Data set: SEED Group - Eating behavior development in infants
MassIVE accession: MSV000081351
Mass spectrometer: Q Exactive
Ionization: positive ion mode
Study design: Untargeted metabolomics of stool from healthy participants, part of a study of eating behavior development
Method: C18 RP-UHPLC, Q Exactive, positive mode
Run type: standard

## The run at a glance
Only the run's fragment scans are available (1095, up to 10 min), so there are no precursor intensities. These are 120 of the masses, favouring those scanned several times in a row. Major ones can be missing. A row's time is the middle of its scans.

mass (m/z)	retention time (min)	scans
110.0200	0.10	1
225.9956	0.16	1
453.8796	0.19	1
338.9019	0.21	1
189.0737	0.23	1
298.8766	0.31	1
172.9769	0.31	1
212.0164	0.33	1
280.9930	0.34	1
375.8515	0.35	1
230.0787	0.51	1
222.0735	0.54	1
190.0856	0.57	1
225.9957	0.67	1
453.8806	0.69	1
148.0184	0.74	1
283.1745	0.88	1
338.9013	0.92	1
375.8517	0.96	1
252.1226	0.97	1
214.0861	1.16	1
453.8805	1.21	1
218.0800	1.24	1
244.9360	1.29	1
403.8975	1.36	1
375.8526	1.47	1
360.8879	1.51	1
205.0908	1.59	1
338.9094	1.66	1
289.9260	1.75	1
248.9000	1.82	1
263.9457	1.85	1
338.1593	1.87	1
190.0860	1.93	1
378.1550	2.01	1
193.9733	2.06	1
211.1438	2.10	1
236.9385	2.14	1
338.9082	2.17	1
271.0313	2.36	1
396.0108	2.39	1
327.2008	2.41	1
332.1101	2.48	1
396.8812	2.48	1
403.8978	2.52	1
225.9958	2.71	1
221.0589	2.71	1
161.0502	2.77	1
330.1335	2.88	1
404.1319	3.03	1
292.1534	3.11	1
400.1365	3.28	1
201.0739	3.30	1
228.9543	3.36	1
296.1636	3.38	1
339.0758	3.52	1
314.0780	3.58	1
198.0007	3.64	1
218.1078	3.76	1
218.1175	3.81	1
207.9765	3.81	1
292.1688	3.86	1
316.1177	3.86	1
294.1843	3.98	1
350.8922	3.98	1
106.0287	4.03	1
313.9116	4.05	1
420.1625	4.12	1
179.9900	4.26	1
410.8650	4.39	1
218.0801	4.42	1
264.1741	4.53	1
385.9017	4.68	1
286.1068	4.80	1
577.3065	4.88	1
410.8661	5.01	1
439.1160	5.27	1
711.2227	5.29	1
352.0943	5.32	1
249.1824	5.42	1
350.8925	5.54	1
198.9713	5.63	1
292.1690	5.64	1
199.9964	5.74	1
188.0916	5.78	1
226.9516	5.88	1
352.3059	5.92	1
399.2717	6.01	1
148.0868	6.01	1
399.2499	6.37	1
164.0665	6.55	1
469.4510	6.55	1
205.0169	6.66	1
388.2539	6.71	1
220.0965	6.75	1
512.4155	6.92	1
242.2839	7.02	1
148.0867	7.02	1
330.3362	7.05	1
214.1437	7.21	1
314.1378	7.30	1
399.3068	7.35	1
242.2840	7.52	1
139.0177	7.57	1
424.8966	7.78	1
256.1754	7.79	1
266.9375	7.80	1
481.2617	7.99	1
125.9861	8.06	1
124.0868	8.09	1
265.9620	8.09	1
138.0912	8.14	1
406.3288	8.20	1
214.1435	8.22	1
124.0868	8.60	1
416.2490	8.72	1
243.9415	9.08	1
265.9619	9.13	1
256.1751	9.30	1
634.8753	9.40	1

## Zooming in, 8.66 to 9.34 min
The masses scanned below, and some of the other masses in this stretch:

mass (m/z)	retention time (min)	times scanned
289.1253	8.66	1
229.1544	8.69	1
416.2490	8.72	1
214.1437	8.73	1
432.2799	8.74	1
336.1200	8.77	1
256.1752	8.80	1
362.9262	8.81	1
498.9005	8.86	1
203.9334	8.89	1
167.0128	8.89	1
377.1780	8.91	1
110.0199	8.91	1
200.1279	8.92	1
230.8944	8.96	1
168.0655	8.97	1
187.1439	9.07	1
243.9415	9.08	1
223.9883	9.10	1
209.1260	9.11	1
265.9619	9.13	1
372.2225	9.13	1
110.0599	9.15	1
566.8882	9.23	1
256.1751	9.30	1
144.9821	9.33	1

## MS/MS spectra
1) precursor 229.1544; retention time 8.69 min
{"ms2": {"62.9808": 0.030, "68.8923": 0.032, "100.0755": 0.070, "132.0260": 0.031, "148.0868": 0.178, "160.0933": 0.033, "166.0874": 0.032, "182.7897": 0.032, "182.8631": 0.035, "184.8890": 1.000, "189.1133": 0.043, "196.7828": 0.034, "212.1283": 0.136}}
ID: Tentative composition C11H21N2O3+. Another ion of the same compound would help confirm this. Some main peaks are unassigned, so the spectrum may be mixed.

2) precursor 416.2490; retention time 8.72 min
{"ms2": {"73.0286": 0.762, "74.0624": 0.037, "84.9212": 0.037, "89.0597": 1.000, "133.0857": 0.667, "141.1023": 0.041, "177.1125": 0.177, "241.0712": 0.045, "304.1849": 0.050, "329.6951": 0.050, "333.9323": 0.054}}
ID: C17H38NO10+; most likely C17H34O10 as [M+NH4]+. No structure assigned. Likely class: Carboxylic acids and derivatives.
Peak formulas, by exact mass:
m/z 73.0286 C3H5O2+
m/z 89.0597 C4H9O2+
m/z 133.0857 C6H13O3+
m/z 177.1125 C8H17O4+
Possible structures for C17H34O10 [M+NH4]+ (probability):
O=COCCOCCOCCOCCOCCOCCOCCOCCO (in silico): 0.21
something else: 0.79

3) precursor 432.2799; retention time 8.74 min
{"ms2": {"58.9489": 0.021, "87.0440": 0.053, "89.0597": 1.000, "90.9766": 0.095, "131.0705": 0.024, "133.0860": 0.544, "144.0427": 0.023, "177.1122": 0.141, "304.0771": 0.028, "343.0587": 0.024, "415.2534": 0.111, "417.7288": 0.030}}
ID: Likely Nonaethylene glycol, OCCOCCOCCOCCOCCOCCOCCOCCOCCO (C18H38O10, [M+NH4]+). Likely class: Organooxygen compounds.
Peak formulas, by exact mass:
m/z 87.0440 C4H7O2+
m/z 89.0597 C4H9O2+
m/z 133.0860 C6H13O3+
m/z 177.1122 C8H17O4+
m/z 415.2534 C18H39O10+
Possible structures for C18H38O10 [M+NH4]+ (probability):
Nonaethylene glycol, OCCOCCOCCOCCOCCOCCOCCOCCOCCO: 0.87
something else: 0.13

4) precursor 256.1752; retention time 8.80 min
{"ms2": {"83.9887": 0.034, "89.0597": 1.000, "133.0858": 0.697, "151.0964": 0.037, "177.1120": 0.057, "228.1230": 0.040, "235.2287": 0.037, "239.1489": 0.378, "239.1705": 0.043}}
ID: Likely pentaethylene glycol, OCCOCCOCCOCCOCCO or a close isomer (C10H22O6, [M+NH4]+). Likely class: Organooxygen compounds.
Peak formulas, by exact mass:
m/z 89.0597 C4H9O2+
m/z 133.0858 C6H13O3+
m/z 177.1120 C8H17O4+
m/z 239.1489 C10H23O6+
Possible structures for C10H22O6 [M+NH4]+ (probability):
pentaethylene glycol, OCCOCCOCCOCCOCCO: 0.45
something else: 0.55

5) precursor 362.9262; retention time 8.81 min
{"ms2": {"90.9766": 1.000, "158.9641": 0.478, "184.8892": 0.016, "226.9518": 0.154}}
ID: Likely salt cluster ion.

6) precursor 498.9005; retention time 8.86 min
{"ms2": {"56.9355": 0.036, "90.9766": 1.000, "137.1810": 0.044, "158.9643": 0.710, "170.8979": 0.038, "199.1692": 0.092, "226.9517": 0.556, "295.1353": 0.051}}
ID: Likely salt cluster ion.

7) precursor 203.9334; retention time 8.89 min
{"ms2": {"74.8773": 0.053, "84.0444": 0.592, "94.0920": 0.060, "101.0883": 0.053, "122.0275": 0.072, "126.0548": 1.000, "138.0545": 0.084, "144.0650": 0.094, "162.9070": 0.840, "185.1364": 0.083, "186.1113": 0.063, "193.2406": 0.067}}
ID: Formula: undetermined. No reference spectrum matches.

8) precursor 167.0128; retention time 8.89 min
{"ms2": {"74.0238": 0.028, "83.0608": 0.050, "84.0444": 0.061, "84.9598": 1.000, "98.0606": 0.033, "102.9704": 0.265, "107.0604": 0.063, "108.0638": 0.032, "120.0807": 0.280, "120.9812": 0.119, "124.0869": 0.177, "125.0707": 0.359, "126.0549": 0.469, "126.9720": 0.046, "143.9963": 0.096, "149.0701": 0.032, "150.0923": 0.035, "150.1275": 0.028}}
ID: Probably not a sample metabolite as such: calcium adduct ion, CaC5H7N2O2+.

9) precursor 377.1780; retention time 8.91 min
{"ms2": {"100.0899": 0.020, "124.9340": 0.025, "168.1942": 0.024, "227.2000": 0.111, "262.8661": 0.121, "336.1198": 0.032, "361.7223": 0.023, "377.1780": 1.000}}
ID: Tentative composition C15H30NaO9+. Another ion of the same compound would help confirm this.

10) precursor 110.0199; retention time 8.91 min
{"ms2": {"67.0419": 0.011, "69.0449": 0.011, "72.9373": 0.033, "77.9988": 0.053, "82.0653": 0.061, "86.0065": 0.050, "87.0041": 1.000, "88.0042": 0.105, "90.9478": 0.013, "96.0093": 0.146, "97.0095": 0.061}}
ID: Likely inorganic or metal-containing ion. A better scan would help confirm this.

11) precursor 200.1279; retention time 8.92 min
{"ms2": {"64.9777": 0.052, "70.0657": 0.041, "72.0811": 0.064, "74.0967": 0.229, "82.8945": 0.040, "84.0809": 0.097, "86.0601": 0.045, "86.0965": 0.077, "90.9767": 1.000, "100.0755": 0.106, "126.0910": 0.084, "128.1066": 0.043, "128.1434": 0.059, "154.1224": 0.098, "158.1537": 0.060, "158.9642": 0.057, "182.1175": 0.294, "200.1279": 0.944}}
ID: Tentative composition C10H18NO3+.

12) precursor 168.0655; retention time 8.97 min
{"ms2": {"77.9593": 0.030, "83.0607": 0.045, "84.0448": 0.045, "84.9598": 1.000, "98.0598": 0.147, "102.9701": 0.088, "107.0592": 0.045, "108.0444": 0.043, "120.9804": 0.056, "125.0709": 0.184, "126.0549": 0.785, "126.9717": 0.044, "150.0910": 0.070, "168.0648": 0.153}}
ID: Composition C8H10NO3+; not identified further.

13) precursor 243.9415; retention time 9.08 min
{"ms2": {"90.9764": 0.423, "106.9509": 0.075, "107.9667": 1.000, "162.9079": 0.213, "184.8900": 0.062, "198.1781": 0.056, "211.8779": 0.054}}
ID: Likely inorganic or metal-containing ion.

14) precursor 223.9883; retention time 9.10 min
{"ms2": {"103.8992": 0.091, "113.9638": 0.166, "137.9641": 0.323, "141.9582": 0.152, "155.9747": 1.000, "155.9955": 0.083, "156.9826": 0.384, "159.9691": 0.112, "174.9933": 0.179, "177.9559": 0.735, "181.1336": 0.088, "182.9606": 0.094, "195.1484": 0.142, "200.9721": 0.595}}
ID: Likely inorganic or metal-containing ion.

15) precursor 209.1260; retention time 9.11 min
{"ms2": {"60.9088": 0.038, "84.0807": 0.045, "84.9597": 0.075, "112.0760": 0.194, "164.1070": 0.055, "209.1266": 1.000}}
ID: C9H18N2NaO2+; most likely C9H18N2O2 as [M+Na]+. No structure assigned. Another ion of the same compound would help confirm this.
Peak formulas, by exact mass:
m/z 84.0807 C5H10N+
m/z 112.0760 C6H10NO+
m/z 209.1266 C9H18N2NaO2+ (precursor)

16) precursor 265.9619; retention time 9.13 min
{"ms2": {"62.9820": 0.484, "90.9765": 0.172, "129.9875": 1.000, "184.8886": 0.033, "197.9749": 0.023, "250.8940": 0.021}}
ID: Likely inorganic or metal-containing ion.

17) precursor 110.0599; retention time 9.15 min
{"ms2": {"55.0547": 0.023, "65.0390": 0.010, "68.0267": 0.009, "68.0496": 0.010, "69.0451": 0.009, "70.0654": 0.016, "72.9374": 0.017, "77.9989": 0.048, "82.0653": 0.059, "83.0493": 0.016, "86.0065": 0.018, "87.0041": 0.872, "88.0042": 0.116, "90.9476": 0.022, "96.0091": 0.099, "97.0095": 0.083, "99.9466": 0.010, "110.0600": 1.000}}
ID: Composition C6H8NO+; not identified further. A better scan would help confirm this.

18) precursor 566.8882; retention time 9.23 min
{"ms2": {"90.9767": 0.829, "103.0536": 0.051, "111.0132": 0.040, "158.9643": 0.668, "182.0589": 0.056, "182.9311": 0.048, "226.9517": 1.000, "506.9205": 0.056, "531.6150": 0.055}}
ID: Likely salt cluster ion.

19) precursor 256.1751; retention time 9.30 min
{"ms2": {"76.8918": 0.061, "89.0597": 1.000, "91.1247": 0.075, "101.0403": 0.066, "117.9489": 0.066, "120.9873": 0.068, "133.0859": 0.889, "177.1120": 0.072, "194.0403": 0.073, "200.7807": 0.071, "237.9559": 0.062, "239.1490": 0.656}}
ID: Likely pentaethylene glycol, OCCOCCOCCOCCOCCO or a close isomer (C10H22O6, [M+NH4]+). Likely class: Organooxygen compounds.
Peak formulas, by exact mass:
m/z 89.0597 C4H9O2+
m/z 133.0859 C6H13O3+
m/z 177.1120 C8H17O4+
m/z 239.1490 C10H23O6+
Possible structures for C10H22O6 [M+NH4]+ (probability):
pentaethylene glycol, OCCOCCOCCOCCOCCO: 0.45
something else: 0.55

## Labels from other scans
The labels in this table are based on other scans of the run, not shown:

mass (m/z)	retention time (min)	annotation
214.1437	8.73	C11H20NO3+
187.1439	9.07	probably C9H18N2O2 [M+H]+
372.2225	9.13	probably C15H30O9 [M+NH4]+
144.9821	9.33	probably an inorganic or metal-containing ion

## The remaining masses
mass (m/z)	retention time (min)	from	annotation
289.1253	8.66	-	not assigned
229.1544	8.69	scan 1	tentatively C11H21N2O3+ (the spectrum may be mixed)
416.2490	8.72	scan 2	probably C17H34O10 [M+NH4]+
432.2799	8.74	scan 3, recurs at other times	likely Nonaethylene glycol, C18H38O10 [M+NH4]+, usually a lab contaminant (perhaps background, or a peak's tail)
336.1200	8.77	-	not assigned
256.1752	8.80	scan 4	likely pentaethylene glycol or an isomer, C10H22O6 [M+NH4]+, usually a lab contaminant
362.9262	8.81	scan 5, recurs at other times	probably a salt cluster ion (perhaps background, or a peak's tail)
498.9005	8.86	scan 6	probably a salt cluster ion
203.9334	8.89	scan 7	not assigned
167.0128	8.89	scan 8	probably a calcium adduct ion
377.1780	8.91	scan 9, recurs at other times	tentatively C15H30NaO9+ (perhaps background, or a peak's tail)
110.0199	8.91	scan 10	probably an inorganic or metal-containing ion
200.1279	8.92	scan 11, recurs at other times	tentatively C10H18NO3+ (perhaps background, or a peak's tail)
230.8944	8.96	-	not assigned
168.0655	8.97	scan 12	probably C8H10NO3+
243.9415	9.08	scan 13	probably an inorganic or metal-containing ion
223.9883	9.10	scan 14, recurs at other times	probably an inorganic or metal-containing ion (perhaps background, or a peak's tail)
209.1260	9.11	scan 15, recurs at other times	probably C9H18N2O2 [M+Na]+ (perhaps background, or a peak's tail)
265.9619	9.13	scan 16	probably an inorganic or metal-containing ion
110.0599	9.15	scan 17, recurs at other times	probably C6H8NO+ (perhaps background, or a peak's tail)
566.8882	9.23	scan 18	probably a salt cluster ion
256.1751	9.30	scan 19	likely pentaethylene glycol or an isomer, C10H22O6 [M+NH4]+, usually a lab contaminant